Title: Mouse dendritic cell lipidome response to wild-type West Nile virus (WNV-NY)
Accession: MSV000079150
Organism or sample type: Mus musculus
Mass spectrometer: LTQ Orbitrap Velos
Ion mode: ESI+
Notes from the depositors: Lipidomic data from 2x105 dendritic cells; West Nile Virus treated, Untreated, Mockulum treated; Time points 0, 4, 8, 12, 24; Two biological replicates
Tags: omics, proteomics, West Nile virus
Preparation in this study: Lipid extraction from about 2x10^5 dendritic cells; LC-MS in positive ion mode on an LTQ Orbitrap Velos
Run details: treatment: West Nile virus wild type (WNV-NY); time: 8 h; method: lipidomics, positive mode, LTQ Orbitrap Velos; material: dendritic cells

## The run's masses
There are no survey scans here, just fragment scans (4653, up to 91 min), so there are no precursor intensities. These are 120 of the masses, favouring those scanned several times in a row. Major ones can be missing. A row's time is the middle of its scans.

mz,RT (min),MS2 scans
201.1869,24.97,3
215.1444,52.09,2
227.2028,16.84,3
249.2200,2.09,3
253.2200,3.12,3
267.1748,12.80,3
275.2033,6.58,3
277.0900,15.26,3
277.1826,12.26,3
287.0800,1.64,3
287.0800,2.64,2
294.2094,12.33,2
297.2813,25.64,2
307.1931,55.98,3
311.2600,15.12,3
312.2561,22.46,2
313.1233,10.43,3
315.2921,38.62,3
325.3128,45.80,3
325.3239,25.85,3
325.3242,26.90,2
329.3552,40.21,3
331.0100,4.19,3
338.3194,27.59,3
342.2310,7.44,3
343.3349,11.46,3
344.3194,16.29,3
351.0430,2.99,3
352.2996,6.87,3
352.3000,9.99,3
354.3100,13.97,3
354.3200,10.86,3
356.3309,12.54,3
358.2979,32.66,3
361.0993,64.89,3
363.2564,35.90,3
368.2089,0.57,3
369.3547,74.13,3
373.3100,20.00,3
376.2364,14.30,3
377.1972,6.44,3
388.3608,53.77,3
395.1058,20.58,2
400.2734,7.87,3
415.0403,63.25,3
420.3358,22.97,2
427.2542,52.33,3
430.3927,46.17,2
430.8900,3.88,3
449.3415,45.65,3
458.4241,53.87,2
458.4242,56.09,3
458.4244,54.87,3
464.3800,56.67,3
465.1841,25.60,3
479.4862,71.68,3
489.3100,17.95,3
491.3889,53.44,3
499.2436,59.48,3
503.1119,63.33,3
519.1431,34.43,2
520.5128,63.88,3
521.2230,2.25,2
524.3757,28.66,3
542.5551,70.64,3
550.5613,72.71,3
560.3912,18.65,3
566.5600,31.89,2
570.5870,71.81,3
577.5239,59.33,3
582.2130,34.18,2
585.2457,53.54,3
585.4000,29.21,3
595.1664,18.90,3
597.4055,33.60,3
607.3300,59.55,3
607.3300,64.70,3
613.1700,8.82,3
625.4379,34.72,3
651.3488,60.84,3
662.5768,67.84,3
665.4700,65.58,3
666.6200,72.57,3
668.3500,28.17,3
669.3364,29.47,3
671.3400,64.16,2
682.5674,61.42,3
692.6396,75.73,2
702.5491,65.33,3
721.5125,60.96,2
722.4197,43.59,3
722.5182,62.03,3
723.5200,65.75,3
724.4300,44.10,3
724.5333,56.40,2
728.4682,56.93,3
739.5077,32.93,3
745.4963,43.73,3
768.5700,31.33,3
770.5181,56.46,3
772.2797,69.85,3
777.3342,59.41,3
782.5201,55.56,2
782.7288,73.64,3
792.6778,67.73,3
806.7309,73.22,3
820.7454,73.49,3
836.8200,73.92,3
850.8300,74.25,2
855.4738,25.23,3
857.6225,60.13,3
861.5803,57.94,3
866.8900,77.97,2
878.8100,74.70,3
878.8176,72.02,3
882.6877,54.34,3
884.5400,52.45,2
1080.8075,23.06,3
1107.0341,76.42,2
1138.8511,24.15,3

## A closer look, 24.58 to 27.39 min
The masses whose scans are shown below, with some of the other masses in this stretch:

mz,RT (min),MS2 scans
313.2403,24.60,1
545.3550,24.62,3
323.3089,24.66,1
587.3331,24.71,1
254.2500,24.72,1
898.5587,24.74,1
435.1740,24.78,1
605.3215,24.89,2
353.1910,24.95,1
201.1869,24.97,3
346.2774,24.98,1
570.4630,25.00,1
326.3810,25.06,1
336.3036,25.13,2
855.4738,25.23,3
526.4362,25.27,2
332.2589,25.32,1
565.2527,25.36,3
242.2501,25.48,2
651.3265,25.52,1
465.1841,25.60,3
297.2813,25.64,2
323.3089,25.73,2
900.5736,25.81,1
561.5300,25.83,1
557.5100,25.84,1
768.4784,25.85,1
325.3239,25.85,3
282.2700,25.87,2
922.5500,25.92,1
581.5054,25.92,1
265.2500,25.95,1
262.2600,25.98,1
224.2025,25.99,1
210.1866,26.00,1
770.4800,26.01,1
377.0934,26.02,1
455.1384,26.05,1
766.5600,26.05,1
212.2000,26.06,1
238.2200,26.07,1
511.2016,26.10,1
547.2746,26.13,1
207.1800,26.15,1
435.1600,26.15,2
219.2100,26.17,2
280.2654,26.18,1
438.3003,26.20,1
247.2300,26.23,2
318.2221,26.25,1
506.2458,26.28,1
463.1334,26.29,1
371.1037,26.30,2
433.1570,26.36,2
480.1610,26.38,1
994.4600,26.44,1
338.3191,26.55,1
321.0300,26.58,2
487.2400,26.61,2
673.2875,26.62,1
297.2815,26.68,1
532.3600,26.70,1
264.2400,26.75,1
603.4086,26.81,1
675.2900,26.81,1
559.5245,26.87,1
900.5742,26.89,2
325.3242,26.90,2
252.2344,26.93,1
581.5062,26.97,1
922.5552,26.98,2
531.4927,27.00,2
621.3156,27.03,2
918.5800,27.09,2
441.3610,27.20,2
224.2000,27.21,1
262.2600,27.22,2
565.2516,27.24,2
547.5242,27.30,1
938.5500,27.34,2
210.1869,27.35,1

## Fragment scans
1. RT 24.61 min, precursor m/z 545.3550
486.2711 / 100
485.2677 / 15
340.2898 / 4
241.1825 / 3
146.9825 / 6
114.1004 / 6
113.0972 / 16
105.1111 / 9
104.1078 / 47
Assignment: By mass alone: 113.0972 C7H13O+, 104.1078 C5H14NO+. Possible markers: 104.1078 (choline). Formula: undetermined. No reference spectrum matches.

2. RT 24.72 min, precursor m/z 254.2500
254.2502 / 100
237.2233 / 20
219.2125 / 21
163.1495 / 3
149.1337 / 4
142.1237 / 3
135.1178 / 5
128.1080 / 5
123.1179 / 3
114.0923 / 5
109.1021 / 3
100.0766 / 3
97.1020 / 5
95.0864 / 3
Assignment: Likely formula C16H31NO ([M+H]+, ion C16H32NO+).
Annotated peaks:
- 254.2502 = C16H32NO+ precursor
- 237.2233 = C16H29O+
- 219.2125 = C16H27+
- 142.1237 = C8H16NO+
- 135.1178 = C10H15+
- 128.1080 = C7H14NO+
- 123.1179 = C9H15+
- 114.0923 = C6H12NO+
- 109.1021 = C8H13+
- 100.0766 = C5H10NO+
- 97.1020 = C7H13+
- 95.0864 = C7H11+

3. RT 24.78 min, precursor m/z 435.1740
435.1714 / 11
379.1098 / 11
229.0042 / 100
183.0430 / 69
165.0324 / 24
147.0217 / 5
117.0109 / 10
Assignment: Likely formula C19H32O7P2 ([M+H]+, ion C19H33O7P2+). Class: Benzene and substituted derivatives.
Annotated peaks:
- 435.1714 = C19H33O7P2+ precursor
- 379.1098 = C15H25O7P2+
- 229.0042 = C5H11O6P2+
- 165.0324 = C5H10O4P+
- 147.0217 = C5H8O3P+
Chance of each structure for C19H32O7P2 [M+H]+:
- CC(C)(C)c1ccc(OP2OCC(CO)(COP(O)O)CO2)c(C(C)(C)C)c1 (in silico) 0.20
- other 0.80

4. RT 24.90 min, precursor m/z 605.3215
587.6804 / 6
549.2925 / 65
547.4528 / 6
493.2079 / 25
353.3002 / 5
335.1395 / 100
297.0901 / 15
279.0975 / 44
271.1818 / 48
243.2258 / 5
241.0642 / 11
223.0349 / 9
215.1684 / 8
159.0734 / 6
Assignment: Ion formula C33H51O6P2+; adduct and structure open. This scan alone may not settle the call.

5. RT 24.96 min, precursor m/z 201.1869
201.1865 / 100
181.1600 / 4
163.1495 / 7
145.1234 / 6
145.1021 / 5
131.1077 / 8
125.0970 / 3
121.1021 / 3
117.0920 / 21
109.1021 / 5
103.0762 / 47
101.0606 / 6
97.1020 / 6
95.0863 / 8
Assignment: Likely formula C12H24O2 ([M+H]+, ion C12H25O2+).
Annotated peaks:
- 201.1865 = C12H25O2+ precursor
- 145.1234 = C8H17O2+
- 131.1077 = C7H15O2+
- 121.1021 = C9H13+
- 117.0920 = C6H13O2+
- 109.1021 = C8H13+
- 103.0762 = C5H11O2+
- 101.0606 = C5H9O2+
- 97.1020 = C7H13+
- 95.0863 = C7H11+
Chance of each structure for C12H24O2 [M+H]+:
- Methyl undecanoate, CCCCCCCCCCC(=O)OC 0.13
- Dodecanoic acid, CCCCCCCCCCCC(=O)O 0.09
- other 0.78

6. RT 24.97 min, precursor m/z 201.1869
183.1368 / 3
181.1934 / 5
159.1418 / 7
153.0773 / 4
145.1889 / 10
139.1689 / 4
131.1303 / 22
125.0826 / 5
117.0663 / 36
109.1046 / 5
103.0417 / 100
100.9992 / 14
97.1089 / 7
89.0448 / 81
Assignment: Ion formula C12H25O2+; adduct and structure open. This scan alone may not settle the call. Much of the strong signal is not assigned to this ion.

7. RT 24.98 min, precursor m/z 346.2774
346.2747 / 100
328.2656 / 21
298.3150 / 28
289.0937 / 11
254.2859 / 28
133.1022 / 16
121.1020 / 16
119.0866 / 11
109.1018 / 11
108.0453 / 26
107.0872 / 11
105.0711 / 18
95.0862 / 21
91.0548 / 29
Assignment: Ion formula C22H36NO2+; adduct and structure open.
Annotated peaks:
- 346.2747 = C22H36NO2+ precursor
- 328.2656 = C22H34NO+
- 133.1022 = C10H13+
- 121.1020 = C9H13+
- 119.0866 = C9H11+
- 109.1018 = C8H13+
- 108.0453 = C6H6NO+
- 107.0872 = C8H11+
- 105.0711 = C8H9+
- 95.0862 = C7H11+
- 91.0548 = C7H7+

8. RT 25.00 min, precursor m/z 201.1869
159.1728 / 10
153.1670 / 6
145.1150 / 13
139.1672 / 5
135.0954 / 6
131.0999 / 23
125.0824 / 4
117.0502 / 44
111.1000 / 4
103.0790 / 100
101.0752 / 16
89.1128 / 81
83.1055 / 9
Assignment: Ion formula C12H25O2+; adduct and structure open. This scan alone may not settle the call. Much of the strong signal is not assigned to this ion.

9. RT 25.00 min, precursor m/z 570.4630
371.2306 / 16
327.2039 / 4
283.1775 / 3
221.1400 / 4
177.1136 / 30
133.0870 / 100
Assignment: Likely formula C29H60O9 ([M+NH4]+, ion C29H64NO9+).
Annotated peaks:
- 371.2306 = C16H35O9+
- 221.1400 = C10H21O5+
- 177.1136 = C8H17O4+
- 133.0870 = C6H13O3+
Chance of each structure for C29H60O9 [M+NH4]+:
- CCCCCCCCCCCC(C)OCCOCCOCCOCCOCCOCCOCCOCCO 0.27
- CCCCCCCCCCCCCOCCOCCOCCOCCOCCOCCOCCOCCO 0.18
- other 0.55

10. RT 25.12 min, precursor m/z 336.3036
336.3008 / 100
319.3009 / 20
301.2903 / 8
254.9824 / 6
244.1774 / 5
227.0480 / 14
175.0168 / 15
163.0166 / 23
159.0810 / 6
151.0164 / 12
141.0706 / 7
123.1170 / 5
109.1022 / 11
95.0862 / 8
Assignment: By mass alone: 109.1022 C8H13+, 95.0862 C7H11+. Formula: undetermined. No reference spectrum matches.

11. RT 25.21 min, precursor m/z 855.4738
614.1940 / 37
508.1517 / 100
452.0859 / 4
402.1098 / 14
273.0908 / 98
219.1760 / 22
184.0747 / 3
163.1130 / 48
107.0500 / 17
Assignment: By mass alone: 163.1130 C11H15O+, 107.0500 C7H7O+. Formula: undetermined. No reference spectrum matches.

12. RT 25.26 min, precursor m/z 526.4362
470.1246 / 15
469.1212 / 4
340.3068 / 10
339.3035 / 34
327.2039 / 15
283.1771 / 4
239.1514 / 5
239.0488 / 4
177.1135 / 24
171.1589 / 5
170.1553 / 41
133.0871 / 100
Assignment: By mass alone: 170.1553 C10H20NO+, 133.0871 C6H13O3+. Possible markers: 133.0871 (polyethylene glycol unit). Formula: undetermined. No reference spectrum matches.

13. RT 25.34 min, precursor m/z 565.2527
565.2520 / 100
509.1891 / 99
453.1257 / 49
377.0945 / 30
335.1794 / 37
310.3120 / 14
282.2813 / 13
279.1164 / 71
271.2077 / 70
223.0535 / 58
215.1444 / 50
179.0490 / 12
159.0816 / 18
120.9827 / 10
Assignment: Best ion formula, uncertain: C29H43O7P2+.
Annotated peaks:
- 565.2520 = C29H43O7P2+ precursor
- 509.1891 = C25H35O7P2+
- 453.1257 = C21H27O7P2+
- 377.0945 = C15H23O7P2+
- 335.1794 = C19H28O3P+
- 279.1164 = C15H20O3P+
- 271.2077 = C19H27O+
- 223.0535 = C11H12O3P+
- 215.1444 = C15H19O+
- 179.0490 = C6H12O4P+
- 159.0816 = C11H11O+

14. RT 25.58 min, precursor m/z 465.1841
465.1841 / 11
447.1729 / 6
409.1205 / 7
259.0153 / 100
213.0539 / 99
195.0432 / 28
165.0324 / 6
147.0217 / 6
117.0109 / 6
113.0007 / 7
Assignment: Ranked ion formulas (unconfirmed): C20H35O8P2+, score 0.72; C25H31NaO5P+, score 0.08. If right, neutral C20H34O8P2, [M+H]+. Under C20H35O8P2+: assigned product ions: 447.1729 C20H33O7P2+, 409.1205 C16H27O8P2+, 259.0153 C6H13O7P2+, 195.0432 C6H12O5P+, 165.0324 C5H10O4P+, 147.0217 C5H8O3P+, 113.0007 CH6O4P+. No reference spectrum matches.

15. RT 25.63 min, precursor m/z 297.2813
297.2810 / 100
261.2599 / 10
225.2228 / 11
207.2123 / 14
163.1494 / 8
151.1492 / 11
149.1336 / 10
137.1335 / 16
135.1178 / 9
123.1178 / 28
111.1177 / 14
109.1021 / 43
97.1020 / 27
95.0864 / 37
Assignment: Likely formula C19H36O2 ([M+H]+, ion C19H37O2+).
Annotated peaks:
- 297.2810 = C19H37O2+ precursor
- 261.2599 = C19H33+
- 225.2228 = C15H29O+
- 207.2123 = C15H27+
- 163.1494 = C12H19+
- 151.1492 = C11H19+
- 149.1336 = C11H17+
- 137.1335 = C10H17+
- 135.1178 = C10H15+
- 123.1178 = C9H15+
- 111.1177 = C8H15+
- 109.1021 = C8H13+
- 97.1020 = C7H13+
- 95.0864 = C7H11+

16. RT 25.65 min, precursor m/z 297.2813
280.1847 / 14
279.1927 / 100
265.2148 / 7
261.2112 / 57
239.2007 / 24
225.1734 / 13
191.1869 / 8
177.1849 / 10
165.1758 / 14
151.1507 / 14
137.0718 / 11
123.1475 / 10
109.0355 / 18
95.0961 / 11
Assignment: Ion formula C19H37O2+; adduct and structure open. This scan alone may not settle the call. Much of the strong signal is not assigned to this ion.

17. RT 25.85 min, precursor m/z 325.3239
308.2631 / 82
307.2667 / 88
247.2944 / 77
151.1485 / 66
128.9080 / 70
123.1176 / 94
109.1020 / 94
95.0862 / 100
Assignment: Likely formula C20H40N2O ([M+H]+, ion C20H41N2O+).
Annotated peaks:
- 151.1485 = C11H19+
- 123.1176 = C9H15+
- 109.1020 = C8H13+
- 95.0862 = C7H11+

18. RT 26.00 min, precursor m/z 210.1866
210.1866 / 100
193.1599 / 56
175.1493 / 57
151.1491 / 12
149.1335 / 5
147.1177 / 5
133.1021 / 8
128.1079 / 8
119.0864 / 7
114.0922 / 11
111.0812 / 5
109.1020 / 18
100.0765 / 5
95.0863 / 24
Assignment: Ion formula C13H24NO+; adduct and structure open.
Annotated peaks:
- 210.1866 = C13H24NO+ precursor
- 193.1599 = C13H21O+
- 175.1493 = C13H19+
- 151.1491 = C11H19+
- 149.1335 = C11H17+
- 147.1177 = C11H15+
- 133.1021 = C10H13+
- 128.1079 = C7H14NO+
- 114.0922 = C6H12NO+
- 111.0812 = C7H11O+
- 109.1020 = C8H13+
- 100.0765 = C5H10NO+
- 95.0863 = C7H11+

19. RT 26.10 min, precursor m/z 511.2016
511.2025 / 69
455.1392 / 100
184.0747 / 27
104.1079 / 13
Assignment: Precursor loses C4H8 to 455.1392. By mass alone: 104.1079 C5H14NO+. Formula: undetermined. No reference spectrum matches.

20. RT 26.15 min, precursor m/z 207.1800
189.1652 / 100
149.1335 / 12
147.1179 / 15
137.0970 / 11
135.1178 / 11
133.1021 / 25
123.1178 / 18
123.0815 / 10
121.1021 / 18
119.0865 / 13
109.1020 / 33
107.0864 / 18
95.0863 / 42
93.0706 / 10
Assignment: Formula: undetermined. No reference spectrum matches.

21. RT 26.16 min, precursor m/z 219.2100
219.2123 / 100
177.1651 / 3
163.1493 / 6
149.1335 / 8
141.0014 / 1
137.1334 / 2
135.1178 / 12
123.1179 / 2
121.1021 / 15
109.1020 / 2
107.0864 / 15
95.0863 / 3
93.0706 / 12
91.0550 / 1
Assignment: Ion formula C16H27+; adduct and structure open.
Annotated peaks:
- 219.2123 = C16H27+ precursor
- 177.1651 = C13H21+
- 163.1493 = C12H19+
- 149.1335 = C11H17+
- 137.1334 = C10H17+
- 135.1178 = C10H15+
- 123.1179 = C9H15+
- 121.1021 = C9H13+
- 109.1020 = C8H13+
- 107.0864 = C8H11+
- 95.0863 = C7H11+
- 93.0706 = C7H9+
- 91.0550 = C7H7+

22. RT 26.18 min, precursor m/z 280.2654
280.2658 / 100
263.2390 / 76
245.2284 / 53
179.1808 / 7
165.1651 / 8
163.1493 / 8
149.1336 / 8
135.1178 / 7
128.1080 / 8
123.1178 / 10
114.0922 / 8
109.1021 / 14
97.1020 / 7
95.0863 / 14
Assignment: Tentatively the lipid FA 18:2 amide (C18H33NO, [M+H]+).
Annotated peaks:
- 280.2658 = C18H34NO+ precursor
- 263.2390 = C18H31O+
- 245.2284 = C18H29+
- 179.1808 = C13H23+
- 165.1651 = C12H21+
- 163.1493 = C12H19+
- 149.1336 = C11H17+
- 135.1178 = C10H15+
- 128.1080 = C7H14NO+
- 123.1178 = C9H15+
- 114.0922 = C6H12NO+
- 109.1021 = C8H13+
- 97.1020 = C7H13+
- 95.0863 = C7H11+

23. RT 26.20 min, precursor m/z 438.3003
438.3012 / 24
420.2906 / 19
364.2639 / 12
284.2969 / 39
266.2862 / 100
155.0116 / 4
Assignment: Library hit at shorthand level: LPE O-16:1 | C21H44NO6P | [M+H]+. The chain is known only by its carbons and double bonds.
Annotated peaks:
- 438.3012 = C21H45NO6P+ precursor
- 420.2906 = C21H43NO5P+
- 284.2969 = C18H38NO+
- 266.2862 = C18H36N+
- 155.0116 = C3H8O5P+

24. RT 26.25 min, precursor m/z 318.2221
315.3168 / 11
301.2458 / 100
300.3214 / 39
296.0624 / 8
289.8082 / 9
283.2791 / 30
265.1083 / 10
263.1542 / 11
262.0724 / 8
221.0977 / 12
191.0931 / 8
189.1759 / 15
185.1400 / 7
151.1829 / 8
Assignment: Best ion formula, uncertain: C18H33KNO+. This ion alone may not settle the call. Much of the strong signal is not assigned to this ion.

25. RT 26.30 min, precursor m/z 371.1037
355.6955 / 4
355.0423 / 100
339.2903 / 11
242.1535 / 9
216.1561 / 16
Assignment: Likely metal adduct ion. This scan alone may not settle the call.

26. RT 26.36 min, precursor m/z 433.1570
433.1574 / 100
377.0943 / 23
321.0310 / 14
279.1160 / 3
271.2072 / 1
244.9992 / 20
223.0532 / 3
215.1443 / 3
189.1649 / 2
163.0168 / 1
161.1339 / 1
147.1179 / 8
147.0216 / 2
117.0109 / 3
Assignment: Precursor loses C4H8 to 377.0943. By mass alone: 147.1179 C11H15+. Ranked ion formulas (unconfirmed): C19H31O7P2+, score 0.15. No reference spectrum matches.

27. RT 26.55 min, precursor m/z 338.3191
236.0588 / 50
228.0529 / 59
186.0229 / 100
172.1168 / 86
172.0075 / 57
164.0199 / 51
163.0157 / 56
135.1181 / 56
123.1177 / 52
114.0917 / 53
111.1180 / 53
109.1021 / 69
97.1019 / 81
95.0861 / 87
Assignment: By mass alone: 135.1181 C10H15+, 123.1177 C9H15+, 111.1180 C8H15+, 109.1021 C8H13+, 97.1019 C7H13+, 95.0861 C7H11+. Formula: undetermined. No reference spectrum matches.

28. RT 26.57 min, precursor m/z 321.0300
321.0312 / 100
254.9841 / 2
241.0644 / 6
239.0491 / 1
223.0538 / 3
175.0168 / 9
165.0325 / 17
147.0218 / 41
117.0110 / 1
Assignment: Likely metal adduct ion.

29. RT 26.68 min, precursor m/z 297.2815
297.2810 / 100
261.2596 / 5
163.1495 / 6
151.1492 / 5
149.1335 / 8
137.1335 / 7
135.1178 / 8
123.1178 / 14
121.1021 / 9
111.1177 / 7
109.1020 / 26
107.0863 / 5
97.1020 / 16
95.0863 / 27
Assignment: Likely formula C19H36O2 ([M+H]+, ion C19H37O2+).
Annotated peaks:
- 297.2810 = C19H37O2+ precursor
- 261.2596 = C19H33+
- 163.1495 = C12H19+
- 151.1492 = C11H19+
- 149.1335 = C11H17+
- 137.1335 = C10H17+
- 135.1178 = C10H15+
- 123.1178 = C9H15+
- 121.1021 = C9H13+
- 111.1177 = C8H15+
- 109.1020 = C8H13+
- 107.0863 = C8H11+
- 97.1020 = C7H13+
- 95.0863 = C7H11+

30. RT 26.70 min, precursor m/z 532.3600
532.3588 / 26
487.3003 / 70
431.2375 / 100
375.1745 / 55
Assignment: Precursor loses C2H7N to 487.3003. Ranked ion formulas (unconfirmed): C31H51NO4P+, score 0.73. If right, neutral C31H50NO4P, [M+H]+. Under C31H51NO4P+: assigned product ions: 487.3003 C29H44O4P+, 431.2375 C25H36O4P+, 375.1745 C21H28O4P+. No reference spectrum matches.

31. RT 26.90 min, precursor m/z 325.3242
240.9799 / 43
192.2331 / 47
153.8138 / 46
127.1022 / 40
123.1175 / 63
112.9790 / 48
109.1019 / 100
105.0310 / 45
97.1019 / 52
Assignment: Best ion formula, uncertain: C20H41N2O+. This ion alone may not settle the call.

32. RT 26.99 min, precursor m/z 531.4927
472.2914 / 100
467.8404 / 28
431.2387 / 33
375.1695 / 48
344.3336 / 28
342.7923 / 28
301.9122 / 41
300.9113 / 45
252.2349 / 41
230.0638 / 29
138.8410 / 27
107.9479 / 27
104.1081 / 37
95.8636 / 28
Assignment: Best ion formula, uncertain: C34H63N2O2+. This scan alone may not settle the call.

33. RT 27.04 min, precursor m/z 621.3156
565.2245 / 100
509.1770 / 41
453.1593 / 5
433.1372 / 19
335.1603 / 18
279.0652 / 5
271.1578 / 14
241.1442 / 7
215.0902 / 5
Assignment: Ion formula C33H51O7P2+; adduct and structure open. This scan alone may not settle the call. Much of the strong signal is not assigned to this ion.

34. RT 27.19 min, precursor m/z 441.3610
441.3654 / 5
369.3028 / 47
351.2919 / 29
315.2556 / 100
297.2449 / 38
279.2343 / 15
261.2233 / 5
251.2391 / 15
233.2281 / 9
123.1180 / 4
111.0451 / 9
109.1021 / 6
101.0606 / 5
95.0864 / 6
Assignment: Ion C26H49O5+; neutral C26H48O5, RDBE 3; structure open.
Annotated peaks:
- 441.3654 = C26H49O5+ precursor
- 369.3028 = C22H41O4+
- 351.2919 = C22H39O3+
- 315.2556 = C18H35O4+
- 297.2449 = C18H33O3+
- 279.2343 = C18H31O2+
- 251.2391 = C17H31O+
- 233.2281 = C17H29+
- 123.1180 = C9H15+
- 111.0451 = C6H7O2+
- 109.1021 = C8H13+
- 101.0606 = C5H9O2+
- 95.0864 = C7H11+

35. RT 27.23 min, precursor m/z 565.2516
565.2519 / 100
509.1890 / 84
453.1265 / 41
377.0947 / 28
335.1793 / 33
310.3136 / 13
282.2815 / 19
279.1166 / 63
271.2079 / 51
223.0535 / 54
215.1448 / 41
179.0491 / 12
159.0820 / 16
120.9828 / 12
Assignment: Best ion formula, uncertain: C29H43O7P2+.
Annotated peaks:
- 565.2519 = C29H43O7P2+ precursor
- 509.1890 = C25H35O7P2+
- 453.1265 = C21H27O7P2+
- 377.0947 = C15H23O7P2+
- 335.1793 = C19H28O3P+
- 279.1166 = C15H20O3P+
- 271.2079 = C19H27O+
- 223.0535 = C11H12O3P+
- 215.1448 = C15H19O+
- 179.0491 = C6H12O4P+
- 159.0820 = C11H11O+

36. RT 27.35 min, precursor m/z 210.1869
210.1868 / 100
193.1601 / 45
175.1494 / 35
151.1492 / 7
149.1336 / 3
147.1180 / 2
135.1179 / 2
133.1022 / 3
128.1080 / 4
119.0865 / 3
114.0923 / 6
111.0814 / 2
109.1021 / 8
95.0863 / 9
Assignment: Ion formula C13H24NO+; adduct and structure open.
Annotated peaks:
- 210.1868 = C13H24NO+ precursor
- 193.1601 = C13H21O+
- 175.1494 = C13H19+
- 151.1492 = C11H19+
- 149.1336 = C11H17+
- 147.1180 = C11H15+
- 135.1179 = C10H15+
- 133.1022 = C10H13+
- 128.1080 = C7H14NO+
- 114.0923 = C6H12NO+
- 111.0814 = C7H11O+
- 109.1021 = C8H13+
- 95.0863 = C7H11+

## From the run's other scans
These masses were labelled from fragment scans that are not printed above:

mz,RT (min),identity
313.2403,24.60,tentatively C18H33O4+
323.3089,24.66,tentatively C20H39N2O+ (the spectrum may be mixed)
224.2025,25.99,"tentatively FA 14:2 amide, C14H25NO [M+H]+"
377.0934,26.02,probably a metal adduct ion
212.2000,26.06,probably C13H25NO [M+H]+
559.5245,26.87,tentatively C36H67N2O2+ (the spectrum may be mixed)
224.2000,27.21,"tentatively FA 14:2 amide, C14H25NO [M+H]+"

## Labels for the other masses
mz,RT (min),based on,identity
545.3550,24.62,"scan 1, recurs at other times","unknown (perhaps background, or a peak's tail)"
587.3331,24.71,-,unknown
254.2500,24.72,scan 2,probably C16H31NO [M+H]+
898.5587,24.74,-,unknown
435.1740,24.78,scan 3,probably C19H32O7P2 [M+H]+
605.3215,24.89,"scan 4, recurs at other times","probably C33H51O6P2+ (perhaps background, or a peak's tail)"
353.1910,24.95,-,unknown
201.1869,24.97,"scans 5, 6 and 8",probably C12H24O2 [M+H]+
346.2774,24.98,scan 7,C22H36NO2+
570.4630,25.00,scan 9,probably C29H60O9 [M+NH4]+
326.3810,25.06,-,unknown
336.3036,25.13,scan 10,unknown
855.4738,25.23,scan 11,unknown
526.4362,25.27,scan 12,unknown
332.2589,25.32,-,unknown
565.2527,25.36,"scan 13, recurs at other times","tentatively C29H43O7P2+ (perhaps background, or a peak's tail)"
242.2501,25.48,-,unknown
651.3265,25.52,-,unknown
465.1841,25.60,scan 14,unknown
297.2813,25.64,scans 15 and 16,probably C19H36O2 [M+H]+
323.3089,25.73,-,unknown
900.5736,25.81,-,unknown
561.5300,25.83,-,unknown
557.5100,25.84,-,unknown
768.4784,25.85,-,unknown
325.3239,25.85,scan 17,probably C20H40N2O [M+H]+
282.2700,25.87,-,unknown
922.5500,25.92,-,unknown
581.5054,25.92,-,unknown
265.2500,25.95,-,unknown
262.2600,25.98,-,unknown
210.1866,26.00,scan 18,C13H24NO+
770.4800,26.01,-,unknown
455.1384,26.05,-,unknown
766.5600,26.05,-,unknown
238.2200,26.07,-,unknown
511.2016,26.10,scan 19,unknown
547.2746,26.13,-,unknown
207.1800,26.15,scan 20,unknown
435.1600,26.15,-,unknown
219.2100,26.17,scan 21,C16H27+
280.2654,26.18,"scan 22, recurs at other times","tentatively FA 18:2 amide, C18H33NO [M+H]+ (perhaps background, or a peak's tail)"
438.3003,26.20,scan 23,"putatively LPE O-16:1, C21H44NO6P [M+H]+"
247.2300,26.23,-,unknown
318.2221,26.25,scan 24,tentatively C18H33KNO+ (the spectrum may be mixed)
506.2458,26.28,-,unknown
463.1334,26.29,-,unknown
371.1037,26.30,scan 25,probably a metal adduct ion
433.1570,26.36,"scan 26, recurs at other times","unknown (perhaps background, or a peak's tail)"
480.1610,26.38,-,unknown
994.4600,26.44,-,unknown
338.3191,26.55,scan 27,unknown
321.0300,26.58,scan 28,probably a metal adduct ion
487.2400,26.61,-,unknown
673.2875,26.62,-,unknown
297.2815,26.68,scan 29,probably C19H36O2 [M+H]+
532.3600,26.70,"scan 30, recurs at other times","unknown (perhaps background, or a peak's tail)"
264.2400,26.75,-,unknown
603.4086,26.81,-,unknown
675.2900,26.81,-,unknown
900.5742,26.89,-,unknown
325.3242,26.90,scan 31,tentatively C20H41N2O+
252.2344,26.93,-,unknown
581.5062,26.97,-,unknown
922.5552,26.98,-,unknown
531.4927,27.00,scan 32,tentatively C34H63N2O2+
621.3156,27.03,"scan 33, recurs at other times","probably C33H51O7P2+ (the spectrum may be mixed) (perhaps background, or a peak's tail)"
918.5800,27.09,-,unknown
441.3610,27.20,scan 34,C26H49O5+
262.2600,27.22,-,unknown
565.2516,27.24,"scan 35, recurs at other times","tentatively C29H43O7P2+ (perhaps background, or a peak's tail)"
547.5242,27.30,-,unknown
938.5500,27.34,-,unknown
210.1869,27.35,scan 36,C13H24NO+